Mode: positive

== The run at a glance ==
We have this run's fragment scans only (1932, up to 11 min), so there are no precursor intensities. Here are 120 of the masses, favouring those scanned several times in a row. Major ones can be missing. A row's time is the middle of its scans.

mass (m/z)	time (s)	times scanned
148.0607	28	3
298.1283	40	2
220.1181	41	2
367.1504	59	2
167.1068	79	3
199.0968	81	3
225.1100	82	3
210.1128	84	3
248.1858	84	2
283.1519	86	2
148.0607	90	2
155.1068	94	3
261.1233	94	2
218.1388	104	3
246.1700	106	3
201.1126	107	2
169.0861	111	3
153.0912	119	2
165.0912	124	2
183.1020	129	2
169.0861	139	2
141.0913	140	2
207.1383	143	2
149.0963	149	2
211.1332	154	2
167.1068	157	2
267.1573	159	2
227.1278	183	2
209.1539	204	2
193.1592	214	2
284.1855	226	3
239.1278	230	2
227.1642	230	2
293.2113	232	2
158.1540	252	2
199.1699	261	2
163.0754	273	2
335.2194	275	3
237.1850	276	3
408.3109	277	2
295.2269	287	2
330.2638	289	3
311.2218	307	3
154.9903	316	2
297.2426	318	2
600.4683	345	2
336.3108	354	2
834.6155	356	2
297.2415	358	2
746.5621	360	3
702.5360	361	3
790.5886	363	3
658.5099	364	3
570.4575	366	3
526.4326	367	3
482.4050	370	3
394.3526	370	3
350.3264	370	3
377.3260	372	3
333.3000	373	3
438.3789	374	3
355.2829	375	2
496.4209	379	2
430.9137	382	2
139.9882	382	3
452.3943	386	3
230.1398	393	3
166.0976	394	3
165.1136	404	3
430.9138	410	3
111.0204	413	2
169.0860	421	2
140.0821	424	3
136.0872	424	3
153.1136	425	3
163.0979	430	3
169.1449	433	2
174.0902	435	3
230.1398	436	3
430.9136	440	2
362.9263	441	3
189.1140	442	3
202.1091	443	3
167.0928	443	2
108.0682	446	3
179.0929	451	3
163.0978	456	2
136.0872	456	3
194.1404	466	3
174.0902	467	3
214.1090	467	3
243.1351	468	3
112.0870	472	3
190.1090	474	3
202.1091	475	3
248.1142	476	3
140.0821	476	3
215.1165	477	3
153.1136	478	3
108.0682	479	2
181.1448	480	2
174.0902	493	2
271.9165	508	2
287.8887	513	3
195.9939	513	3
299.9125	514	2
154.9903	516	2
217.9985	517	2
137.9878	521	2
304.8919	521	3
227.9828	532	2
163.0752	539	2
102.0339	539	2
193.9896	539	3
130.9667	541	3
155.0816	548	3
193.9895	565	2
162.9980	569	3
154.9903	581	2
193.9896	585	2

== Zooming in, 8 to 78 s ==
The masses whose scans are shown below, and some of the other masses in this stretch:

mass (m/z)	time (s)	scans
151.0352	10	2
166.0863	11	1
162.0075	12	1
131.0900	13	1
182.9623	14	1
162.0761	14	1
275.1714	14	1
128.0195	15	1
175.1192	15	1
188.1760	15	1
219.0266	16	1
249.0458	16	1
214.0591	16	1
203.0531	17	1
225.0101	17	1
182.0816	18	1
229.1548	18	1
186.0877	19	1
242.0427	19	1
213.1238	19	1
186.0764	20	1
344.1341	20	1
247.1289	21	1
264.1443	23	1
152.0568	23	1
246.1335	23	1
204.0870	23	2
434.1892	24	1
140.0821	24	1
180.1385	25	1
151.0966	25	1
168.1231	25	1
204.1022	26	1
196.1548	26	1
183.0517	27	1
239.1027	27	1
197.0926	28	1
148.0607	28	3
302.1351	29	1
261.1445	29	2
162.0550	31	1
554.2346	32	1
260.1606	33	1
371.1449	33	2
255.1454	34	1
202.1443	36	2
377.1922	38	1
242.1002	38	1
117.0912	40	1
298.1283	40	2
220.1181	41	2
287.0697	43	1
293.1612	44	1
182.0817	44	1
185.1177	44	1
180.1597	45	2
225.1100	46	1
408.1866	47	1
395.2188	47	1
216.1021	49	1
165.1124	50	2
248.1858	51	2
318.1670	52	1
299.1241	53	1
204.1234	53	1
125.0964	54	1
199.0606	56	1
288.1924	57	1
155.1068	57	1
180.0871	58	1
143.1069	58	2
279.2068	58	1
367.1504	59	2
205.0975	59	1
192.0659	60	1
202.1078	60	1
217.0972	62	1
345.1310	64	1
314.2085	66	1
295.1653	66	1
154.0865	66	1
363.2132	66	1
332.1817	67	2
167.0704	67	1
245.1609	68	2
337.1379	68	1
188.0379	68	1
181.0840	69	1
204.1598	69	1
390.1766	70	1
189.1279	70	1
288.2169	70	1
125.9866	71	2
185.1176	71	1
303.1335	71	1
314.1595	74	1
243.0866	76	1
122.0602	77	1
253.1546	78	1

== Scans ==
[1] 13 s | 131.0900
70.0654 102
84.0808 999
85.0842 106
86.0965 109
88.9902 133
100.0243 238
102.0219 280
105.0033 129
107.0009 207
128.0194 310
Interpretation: Not annotated.

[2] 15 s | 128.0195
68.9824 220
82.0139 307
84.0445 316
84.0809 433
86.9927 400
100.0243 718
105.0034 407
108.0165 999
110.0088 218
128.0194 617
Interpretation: Reads as magnesium adduct ion (MgC3H6NO3+).

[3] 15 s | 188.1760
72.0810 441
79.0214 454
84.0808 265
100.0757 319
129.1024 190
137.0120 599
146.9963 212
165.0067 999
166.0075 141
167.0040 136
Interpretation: Likely formula C9H21N3O ([M+H]+, ion C9H22N3O+). Some main peaks are unassigned, so the spectrum may be mixed.

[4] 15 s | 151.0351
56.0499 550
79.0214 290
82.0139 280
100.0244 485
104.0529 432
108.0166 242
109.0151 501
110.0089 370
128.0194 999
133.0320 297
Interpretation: Reads as magnesium adduct ion (MgC5H7N2O2+). This scan alone may not settle the call.

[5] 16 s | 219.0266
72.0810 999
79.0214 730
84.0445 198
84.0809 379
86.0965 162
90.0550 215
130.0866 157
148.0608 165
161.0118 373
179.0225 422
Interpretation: By mass alone: 90.0550 C3H8NO2+, 84.0445 C4H6NO+.

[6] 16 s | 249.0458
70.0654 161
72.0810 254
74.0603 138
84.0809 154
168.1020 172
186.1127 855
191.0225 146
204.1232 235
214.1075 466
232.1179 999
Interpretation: Not annotated.

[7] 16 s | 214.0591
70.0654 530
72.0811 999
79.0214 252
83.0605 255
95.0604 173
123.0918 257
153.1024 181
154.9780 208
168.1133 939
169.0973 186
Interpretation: Tentative composition C6H13KN3O3+. This scan alone may not settle the call.

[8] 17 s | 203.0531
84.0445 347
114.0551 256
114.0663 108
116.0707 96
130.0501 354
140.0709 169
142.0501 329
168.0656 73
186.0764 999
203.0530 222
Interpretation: Tentative composition C6H12NaO6+. This scan alone may not settle the call. Some main peaks are unassigned, so the spectrum may be mixed.

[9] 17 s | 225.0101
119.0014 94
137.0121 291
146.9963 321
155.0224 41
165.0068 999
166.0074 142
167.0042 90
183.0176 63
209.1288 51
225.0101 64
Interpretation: Tentative composition C7H10KN2O2S+.
Peak assignments:
- 119.0014 C4H4KN2+
- 137.0121 C4H6KN2O+ (C3H4OS lost)
- 146.9963 C5H4KN2O+ (C2H6OS lost)
- 155.0224 C4H8KN2O2+ (C3H2S lost)
- 165.0068 C5H6KN2O2+ (C2H4S lost)
- 167.0042 C5H8KN2S+ (C2H2O2 lost)
- 225.0101 C7H10KN2O2S+ precursor

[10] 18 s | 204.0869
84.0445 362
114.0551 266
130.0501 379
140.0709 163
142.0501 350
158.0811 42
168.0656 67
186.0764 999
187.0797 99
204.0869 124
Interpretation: Likely formula C8H13NO5 ([M+H]+, ion C8H14NO5+). Class: Carboxylic acids and derivatives.
Peak assignments:
- 84.0445 C4H6NO+
- 114.0551 C5H8NO2+ (C3H6O3 lost)
- 130.0501 C5H8NO3+ (C3H6O2 lost)
- 140.0709 C7H10NO2+ (CH2O2 + H2O lost)
- 142.0501 C6H8NO3+ (C2H6O2 lost)
- 158.0811 C7H12NO3+ (CH2O2 lost)
- 168.0656 C8H10NO3+ (2 H2O lost)
- 186.0764 C8H12NO4+ (H2O lost)
- 204.0869 C8H14NO5+ precursor

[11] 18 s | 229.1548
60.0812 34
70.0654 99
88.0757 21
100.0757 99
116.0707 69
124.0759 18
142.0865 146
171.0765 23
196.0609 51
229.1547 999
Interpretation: Tentatively Tmap, CC(C(=O)N1CCCC1C(=O)[O-])[N+](C)(C)C (C11H21N2O3, [M]+). Class: Carboxylic acids and derivatives.
Candidates for C11H20N2O3 [M]+, with the chance of each:
- Tmap, CC(C(=O)N1CCCC1C(=O)[O-])[N+](C)(C)C 66%
- other 34%
Peak assignments:
- 60.0812 C3H10N+
- 70.0654 C4H8N+
- 88.0757 C4H10NO+
- 100.0757 C5H10NO+
- 116.0707 C5H10NO2+
- 124.0759 C7H10NO+
- 142.0865 C7H12NO2+ (C4H9NO lost)
- 171.0765 C7H11N2O3+ (C4H10 lost)
- 229.1547 C11H21N2O3+ precursor

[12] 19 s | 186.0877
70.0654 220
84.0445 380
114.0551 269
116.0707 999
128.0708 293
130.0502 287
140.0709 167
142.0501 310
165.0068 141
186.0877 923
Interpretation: Tentative composition C7H12N3O3+.
Candidates for C7H11N3O3 [M+H]+, with the chance of each:
- N=C(N)C(=O)N1CCCC1C(=O)O (in silico) 11%
- other 89%
Peak assignments:
- 70.0654 C4H8N+
- 84.0445 C4H6NO+
- 114.0551 C5H8NO2+ (C2H4N2O lost)
- 116.0707 C5H10NO2+ (C2H2N2O lost)
- 128.0708 C6H10NO2+ (CH2N2O lost)
- 130.0502 C5H8NO3+ (C2H4N2 lost)
- 142.0501 C6H8NO3+ (CH4N2 lost)
- 186.0877 C7H12N3O3+ precursor

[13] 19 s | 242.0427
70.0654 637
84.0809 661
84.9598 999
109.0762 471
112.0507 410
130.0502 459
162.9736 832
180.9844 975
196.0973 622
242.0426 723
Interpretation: Appears at about the same time as scan 10, and together they fit one molecule, C8H13NO5, as [M+H]+ there and [M+K]+ here. So this ion is probably C8H13KNO5+.

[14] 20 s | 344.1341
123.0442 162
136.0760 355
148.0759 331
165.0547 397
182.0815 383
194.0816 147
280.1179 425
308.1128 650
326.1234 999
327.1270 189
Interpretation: Likely formula C15H21NO8 ([M+H]+, ion C15H22NO8+).
Candidates for C15H21NO8 [M+H]+, with the chance of each:
- N-(1-deoxy-fructopyranos-1-yl)-tyrosine betaine, O=C(O)C(Cc1ccc(O)cc1)NCC1(O)OCC(O)C(O)C1O 18%
- N-Fructosyl tyrosine, O=C(O)C(Cc1ccc(O)cc1)NCC1(O)OC(CO)C(O)C1O 17%
- O=C(O)C(Cc1ccc(O)cc1)NCC(=O)C(O)C(O)C(O)CO 3%
- other 62%
Peak assignments:
- 123.0442 C7H7O2+
- 136.0760 C8H10NO+
- 148.0759 C9H10NO+
- 165.0547 C9H9O3+
- 182.0815 C9H12NO3+
- 194.0816 C10H12NO3+
- 280.1179 C14H18NO5+ (CH2O2 + H2O lost)
- 308.1128 C15H18NO6+ (2 H2O lost)
- 326.1234 C15H20NO7+ (H2O lost)

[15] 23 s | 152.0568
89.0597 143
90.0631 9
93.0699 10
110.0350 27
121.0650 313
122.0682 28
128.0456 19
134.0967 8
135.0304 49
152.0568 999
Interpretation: Ion formula C5H6N5O+; adduct and structure open. This scan alone may not settle the call.

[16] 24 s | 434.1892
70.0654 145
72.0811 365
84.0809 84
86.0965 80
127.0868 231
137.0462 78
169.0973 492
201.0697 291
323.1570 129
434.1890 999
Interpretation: Likely formula C17H31N5O4S2 ([M+H]+, ion C17H32N5O4S2+). Class: Carboxylic acids and derivatives.
Peak assignments:
- 70.0654 C4H8N+
- 72.0811 C4H10N+
- 84.0809 C5H10N+
- 86.0965 C5H12N+
- 127.0868 C6H11N2O+
- 169.0973 C8H13N2O2+
- 323.1570 C12H27N4O2S2+
- 434.1890 C17H32N5O4S2+ precursor

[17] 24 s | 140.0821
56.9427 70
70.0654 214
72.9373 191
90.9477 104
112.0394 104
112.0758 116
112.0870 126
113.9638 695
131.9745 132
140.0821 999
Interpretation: Ion formula C6H10N3O+; adduct and structure open. This scan alone may not settle the call.

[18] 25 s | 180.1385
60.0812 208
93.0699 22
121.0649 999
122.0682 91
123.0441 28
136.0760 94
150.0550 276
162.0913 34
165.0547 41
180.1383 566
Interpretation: [M]+ of C11H18NO, probably Candicine, C[N+](C)(C)CCc1ccc(O)cc1. Class: Benzene and substituted derivatives.
Candidates for C11H18NO [M]+, with the chance of each:
- Candicine, C[N+](C)(C)CCc1ccc(O)cc1 80%
- other 20%
Peak assignments:
- 60.0812 C3H10N+ protonated trimethylamine
- 121.0649 C8H9O+ from *CCc1ccc(O)cc1
- 136.0760 C8H10NO+ (C3H8 lost)
- 180.1383 C11H18NO+ precursor

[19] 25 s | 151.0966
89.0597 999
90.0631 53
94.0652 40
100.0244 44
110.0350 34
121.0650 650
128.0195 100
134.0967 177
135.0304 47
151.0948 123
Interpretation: Tentatively Triethylene glycol, OCCOCCOCCO (C6H14O4, [M+H]+).
Candidates for C6H14O4 [M+H]+, with the chance of each:
- Triethylene glycol, OCCOCCOCCO 53%
- other 47%
Peak assignments:
- 89.0597 C4H9O2+ (C2H6O2 lost)

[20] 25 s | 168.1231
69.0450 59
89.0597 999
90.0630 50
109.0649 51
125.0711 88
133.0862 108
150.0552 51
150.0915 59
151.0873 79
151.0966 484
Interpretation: Elutes with scan 19, and together they fit one molecule, C6H14O4, as [M+H]+ there and [M+NH4]+ here. Tentatively Triethylene glycol, OCCOCCOCCO (C6H14O4, [M+NH4]+).
Candidates for C6H14O4 [M+NH4]+, with the chance of each:
- Triethylene glycol, OCCOCCOCCO 70%
- other 30%
Peak assignments:
- 89.0597 C4H9O2+
- 133.0862 C6H13O3+ (H2O + NH3 lost)
- 151.0966 C6H15O4+ (NH3 lost)

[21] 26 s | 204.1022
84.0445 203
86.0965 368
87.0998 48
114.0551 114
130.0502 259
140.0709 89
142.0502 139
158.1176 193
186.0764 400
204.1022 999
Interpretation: Tentative composition C12H14NO2+. This scan alone may not settle the call.

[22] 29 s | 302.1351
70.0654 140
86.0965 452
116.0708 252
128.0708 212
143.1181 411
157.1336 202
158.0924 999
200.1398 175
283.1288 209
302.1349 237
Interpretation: Tentative formulas, best first: C12H20N3O6+ 0.72. The first would be C12H19N3O6 as [M+H]+. Assuming C12H20N3O6+: fragment formulas: 200.1398 C9H18N3O2+, 158.0924 C6H12N3O2+, 157.1336 C8H17N2O+, 143.1181 C7H15N2O+, 128.0708 C6H10NO2+, 116.0708 C5H10NO2+, 86.0965 C5H12N+, 70.0654 C4H8N+.

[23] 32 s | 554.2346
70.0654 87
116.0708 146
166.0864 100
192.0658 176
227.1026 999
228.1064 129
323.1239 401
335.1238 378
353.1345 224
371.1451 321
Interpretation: Tentative composition C25H36N3O11+.
Peak assignments:
- 70.0654 C4H8N+
- 116.0708 C5H10NO2+
- 166.0864 C9H12NO2+
- 192.0658 C10H10NO3+
- 227.1026 C10H15N2O4+
- 323.1239 C15H19N2O6+
- 335.1238 C16H19N2O6+
- 353.1345 C16H21N2O7+
- 371.1451 C16H23N2O8+

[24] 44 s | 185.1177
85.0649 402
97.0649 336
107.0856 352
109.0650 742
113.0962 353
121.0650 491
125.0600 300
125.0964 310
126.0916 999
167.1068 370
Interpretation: Losses from the precursor: H2O to 167.1068, C2H4O2 to 125.0964. By mass alone: 167.1068 C10H15O2+, 126.0916 C7H12NO+, 125.0964 C8H13O+, 125.0600 C7H9O2+, 113.0962 C7H13O+, 109.0650 C7H9O+, 107.0856 C8H11+, 97.0649 C6H9O+, 85.0649 C5H9O+.

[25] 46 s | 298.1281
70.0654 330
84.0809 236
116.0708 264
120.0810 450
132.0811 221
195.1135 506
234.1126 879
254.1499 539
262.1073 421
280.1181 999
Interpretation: Likely formula C14H19NO6 ([M+H]+, ion C14H20NO6+).
Peak assignments:
- 70.0654 C4H8N+
- 84.0809 C5H10N+
- 116.0708 C5H10NO2+
- 120.0810 C8H10N+
- 132.0811 C9H10N+
- 234.1126 C13H16NO3+ (CH2O2 + H2O lost)
- 262.1073 C14H16NO4+ (2 H2O lost)
- 280.1181 C14H18NO5+ (H2O lost)

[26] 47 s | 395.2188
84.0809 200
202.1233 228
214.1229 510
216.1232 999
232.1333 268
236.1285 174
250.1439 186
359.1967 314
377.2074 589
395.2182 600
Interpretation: Likely formula C20H30N2O6 ([M+H]+, ion C20H31N2O6+).
Peak assignments:
- 84.0809 C5H10N+
- 202.1233 C13H16NO+
- 214.1229 C14H16NO+
- 216.1232 C10H18NO4+
- 232.1333 C14H18NO2+
- 236.1285 C13H18NO3+
- 250.1439 C14H20NO3+
- 359.1967 C20H27N2O4+ (2 H2O lost)
- 377.2074 C20H29N2O5+ (H2O lost)
- 395.2182 C20H31N2O6+ precursor

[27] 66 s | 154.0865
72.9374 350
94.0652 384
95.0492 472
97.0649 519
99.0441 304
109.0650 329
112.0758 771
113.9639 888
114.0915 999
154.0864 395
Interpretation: Tentative composition C8H12NO2+.
Peak assignments:
- 94.0652 C6H8N+ (C2H4O2 lost)
- 95.0492 C6H7O+ (C2H5NO lost)
- 97.0649 C6H9O+ (C2H3NO lost)
- 99.0441 C5H7O2+ (C3H5N lost)
- 109.0650 C7H9O+ (CH3NO lost)
- 112.0758 C6H10NO+ (C2H2O lost)
- 154.0864 C8H12NO2+ precursor

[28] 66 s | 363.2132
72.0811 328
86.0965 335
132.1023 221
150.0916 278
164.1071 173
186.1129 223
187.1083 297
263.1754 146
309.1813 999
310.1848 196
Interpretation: Likely formula C16H30N2O7 ([M+H]+, ion C16H31N2O7+).
Peak assignments:
- 72.0811 C4H10N+
- 86.0965 C5H12N+
- 132.1023 C6H14NO2+
- 150.0916 C9H12NO+
- 164.1071 C10H14NO+
- 186.1129 C9H16NO3+
- 187.1083 C8H15N2O3+
- 263.1754 C15H23N2O2+
- 309.1813 C16H25N2O4+ (3 H2O lost)

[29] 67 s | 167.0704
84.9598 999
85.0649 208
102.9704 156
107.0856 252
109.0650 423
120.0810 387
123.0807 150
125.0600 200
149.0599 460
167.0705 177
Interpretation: Losses from the precursor: H2O to 149.0599, C2H2O to 125.0600, CO2 to 123.0807. By mass alone: 125.0600 C7H9O2+, 123.0807 C8H11O+, 109.0650 C7H9O+, 107.0856 C8H11+, 85.0649 C5H9O+.

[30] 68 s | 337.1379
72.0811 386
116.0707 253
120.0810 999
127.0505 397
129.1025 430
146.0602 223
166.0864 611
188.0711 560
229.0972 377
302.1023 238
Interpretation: Losses from the precursor: H2O + NH3 to 302.1023. By mass alone: 166.0864 C9H12NO2+, 129.1025 C6H13N2O+, 127.0505 C5H7N2O2+, 120.0810 C8H10N+, 116.0707 C5H10NO2+, 72.0811 C4H10N+.

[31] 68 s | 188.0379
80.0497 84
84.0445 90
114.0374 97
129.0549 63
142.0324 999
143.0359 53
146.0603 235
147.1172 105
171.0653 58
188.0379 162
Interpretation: Tentatively O=C(O)C1CSC2CCC(=O)N21 (C7H9NO3S, [M+H]+).
Candidates for C7H9NO3S [M+H]+, with the chance of each:
- O=C(O)C1CSC2CCC(=O)N21 56%
- other 44%
Peak assignments:
- 80.0497 C5H6N+
- 84.0445 C4H6NO+
- 114.0374 C5H8NS+ (C2H2O3 lost)
- 129.0549 C6H9O3+ (CHNS lost)
- 142.0324 C6H8NOS+ (CH2O2 lost)
- 188.0379 C7H10NO3S+ precursor

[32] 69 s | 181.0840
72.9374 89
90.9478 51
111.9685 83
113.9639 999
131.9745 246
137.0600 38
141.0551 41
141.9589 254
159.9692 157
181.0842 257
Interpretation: Tentative composition C8H14NaO3+. Another ion of the same compound would help confirm this. Some main peaks are unassigned, so the spectrum may be mixed.

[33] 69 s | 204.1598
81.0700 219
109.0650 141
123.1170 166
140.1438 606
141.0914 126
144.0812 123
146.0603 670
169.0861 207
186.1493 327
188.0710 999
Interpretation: Likely formula C10H21NO3 ([M+H]+, ion C10H22NO3+). Some main peaks are unassigned, so the spectrum may be mixed.

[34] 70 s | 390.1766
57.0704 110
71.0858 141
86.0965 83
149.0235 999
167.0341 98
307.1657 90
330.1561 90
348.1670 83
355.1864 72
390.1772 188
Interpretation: By mass alone: 86.0965 C5H12N+, 71.0858 C5H11+, 57.0704 C4H9+.

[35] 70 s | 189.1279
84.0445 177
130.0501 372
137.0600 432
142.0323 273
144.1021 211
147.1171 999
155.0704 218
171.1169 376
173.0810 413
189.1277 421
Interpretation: Ion formula C13H17O+; adduct and structure open. This scan alone may not settle the call. Some main peaks are unassigned, so the spectrum may be mixed.

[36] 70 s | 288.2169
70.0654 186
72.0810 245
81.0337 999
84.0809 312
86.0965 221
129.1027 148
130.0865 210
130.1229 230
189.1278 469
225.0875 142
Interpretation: Tentative composition C15H30NO4+.
Peak assignments:
- 70.0654 C4H8N+
- 72.0810 C4H10N+
- 81.0337 C5H5O+
- 84.0809 C5H10N+
- 86.0965 C5H12N+
- 130.0865 C6H12NO2+
- 130.1229 C7H16NO+
- 189.1278 C13H17O+

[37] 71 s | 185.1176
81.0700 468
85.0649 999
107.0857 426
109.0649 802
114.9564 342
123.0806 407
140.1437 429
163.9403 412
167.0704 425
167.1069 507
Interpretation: Losses from the precursor: H2O to 167.1069. By mass alone: 167.1069 C10H15O2+, 123.0806 C8H11O+, 109.0649 C7H9O+, 107.0857 C8H11+, 85.0649 C5H9O+, 81.0700 C6H9+.

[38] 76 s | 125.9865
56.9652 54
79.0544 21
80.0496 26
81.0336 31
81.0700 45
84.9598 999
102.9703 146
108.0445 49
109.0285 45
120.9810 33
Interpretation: Reads as calcium adduct ion (CaC3H4NO2+).

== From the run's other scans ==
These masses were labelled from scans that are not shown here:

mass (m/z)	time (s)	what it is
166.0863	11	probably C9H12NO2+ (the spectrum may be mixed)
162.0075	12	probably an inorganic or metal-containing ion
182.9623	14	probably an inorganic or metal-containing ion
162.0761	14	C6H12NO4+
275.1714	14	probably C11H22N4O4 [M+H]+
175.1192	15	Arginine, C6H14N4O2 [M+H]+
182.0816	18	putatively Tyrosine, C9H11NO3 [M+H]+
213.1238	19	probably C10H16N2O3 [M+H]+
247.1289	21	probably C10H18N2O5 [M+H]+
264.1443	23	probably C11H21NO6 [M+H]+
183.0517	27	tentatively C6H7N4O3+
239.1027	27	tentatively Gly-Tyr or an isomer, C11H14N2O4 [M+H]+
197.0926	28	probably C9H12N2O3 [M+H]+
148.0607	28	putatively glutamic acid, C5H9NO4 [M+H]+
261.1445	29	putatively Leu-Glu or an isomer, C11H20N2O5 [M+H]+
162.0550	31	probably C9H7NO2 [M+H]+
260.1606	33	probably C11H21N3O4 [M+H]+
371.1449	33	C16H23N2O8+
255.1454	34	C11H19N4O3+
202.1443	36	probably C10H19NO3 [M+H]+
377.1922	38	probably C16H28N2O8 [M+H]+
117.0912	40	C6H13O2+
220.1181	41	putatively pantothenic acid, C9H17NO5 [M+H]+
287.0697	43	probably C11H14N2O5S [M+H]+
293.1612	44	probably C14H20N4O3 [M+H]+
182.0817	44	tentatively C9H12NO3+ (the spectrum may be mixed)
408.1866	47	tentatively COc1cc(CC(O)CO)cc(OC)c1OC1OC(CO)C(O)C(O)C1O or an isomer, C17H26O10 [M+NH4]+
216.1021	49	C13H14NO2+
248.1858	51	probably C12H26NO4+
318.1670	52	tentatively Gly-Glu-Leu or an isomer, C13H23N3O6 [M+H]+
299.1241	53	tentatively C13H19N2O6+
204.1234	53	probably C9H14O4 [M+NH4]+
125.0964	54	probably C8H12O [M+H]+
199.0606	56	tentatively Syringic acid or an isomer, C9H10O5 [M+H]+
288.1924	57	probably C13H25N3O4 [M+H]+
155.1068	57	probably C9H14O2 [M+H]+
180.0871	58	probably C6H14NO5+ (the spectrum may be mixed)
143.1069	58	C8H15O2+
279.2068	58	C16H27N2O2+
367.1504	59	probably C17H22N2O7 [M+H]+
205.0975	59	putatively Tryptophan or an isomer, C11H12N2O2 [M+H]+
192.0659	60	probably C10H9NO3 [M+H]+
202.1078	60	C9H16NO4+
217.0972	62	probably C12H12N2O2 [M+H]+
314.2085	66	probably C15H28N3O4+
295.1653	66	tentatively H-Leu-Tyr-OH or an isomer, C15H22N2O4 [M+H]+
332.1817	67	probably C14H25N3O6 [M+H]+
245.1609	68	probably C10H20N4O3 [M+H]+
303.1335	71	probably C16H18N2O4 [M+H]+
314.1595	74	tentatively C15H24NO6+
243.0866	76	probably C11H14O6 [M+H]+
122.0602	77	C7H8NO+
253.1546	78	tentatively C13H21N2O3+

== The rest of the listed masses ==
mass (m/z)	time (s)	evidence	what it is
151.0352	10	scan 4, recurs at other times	probably a magnesium adduct ion (perhaps background, or a peak's tail)
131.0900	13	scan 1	no label
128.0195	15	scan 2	probably a magnesium adduct ion
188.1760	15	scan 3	probably C9H21N3O [M+H]+ (the spectrum may be mixed)
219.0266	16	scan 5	no label
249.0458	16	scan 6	no label
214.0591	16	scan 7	tentatively C6H13KN3O3+
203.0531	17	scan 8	tentatively C6H12NaO6+ (the spectrum may be mixed)
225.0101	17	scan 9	tentatively C7H10KN2O2S+
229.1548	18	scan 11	tentatively Tmap, C11H21N2O3 [M]+
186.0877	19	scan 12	tentatively C7H12N3O3+
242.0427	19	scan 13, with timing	probably [M+K]+ of the molecule that gives 204.0870 (C8H13NO5)
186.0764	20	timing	probably [M+H-H2O]+ of the molecule that gives 204.0870 (C8H13NO5)
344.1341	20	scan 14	probably C15H21NO8 [M+H]+
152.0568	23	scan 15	probably C5H6N5O+
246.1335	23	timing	probably [M+H-H2O]+ of the molecule that gives 264.1443 (C11H21NO6)
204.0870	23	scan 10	probably C8H13NO5 [M+H]+
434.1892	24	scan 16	probably C17H31N5O4S2 [M+H]+
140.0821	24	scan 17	probably C6H10N3O+
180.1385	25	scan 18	likely Candicine, C11H18NO [M]+
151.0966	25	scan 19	tentatively Triethylene glycol, C6H14O4 [M+H]+, usually a lab contaminant
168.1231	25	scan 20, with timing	probably [M+NH4]+ of the molecule that gives 151.0966 (tentatively Triethylene glycol), usually a lab contaminant
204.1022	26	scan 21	tentatively C12H14NO2+
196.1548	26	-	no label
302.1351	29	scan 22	no label
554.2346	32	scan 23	tentatively C25H36N3O11+
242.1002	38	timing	probably [M+Na]+ of the molecule that gives 220.1181 (putatively pantothenic acid)
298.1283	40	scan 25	probably C14H19NO6 [M+H]+
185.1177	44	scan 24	no label
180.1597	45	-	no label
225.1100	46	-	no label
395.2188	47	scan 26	probably C20H30N2O6 [M+H]+
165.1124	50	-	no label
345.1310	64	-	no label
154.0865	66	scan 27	tentatively C8H12NO2+
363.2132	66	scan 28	probably C16H30N2O7 [M+H]+
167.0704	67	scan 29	no label
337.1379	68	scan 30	no label
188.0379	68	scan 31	tentatively O=C(O)C1CSC2CCC(=O)N21, C7H9NO3S [M+H]+
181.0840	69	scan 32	tentatively C8H14NaO3+ (the spectrum may be mixed)
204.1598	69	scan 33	probably C10H21NO3 [M+H]+ (the spectrum may be mixed)
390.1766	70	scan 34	no label
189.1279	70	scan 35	probably C13H17O+ (the spectrum may be mixed)
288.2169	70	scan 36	tentatively C15H30NO4+
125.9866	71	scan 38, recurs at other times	probably a calcium adduct ion (perhaps background, or a peak's tail)
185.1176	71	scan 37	no label

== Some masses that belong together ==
- At 23 s, 2 masses probably come from one molecule, C11H21NO6: 264.1443 [M+H]+ and 246.1335 [M+H-H2O]+.
- At 23 s, 3 masses probably come from one molecule, C8H13NO5: 204.0870 [M+H]+, 242.0427 [M+K]+ and 186.0764 [M+H-H2O]+.
- At 25 s, 2 masses probably come from one molecule, tentatively Triethylene glycol (C6H14O4), usually a lab contaminant: 151.0966 [M+H]+ and 168.1231 [M+NH4]+.
- At 41 s, 2 masses probably come from one molecule, putatively pantothenic acid (C9H17NO5): 220.1181 [M+H]+ and 242.1002 [M+Na]+.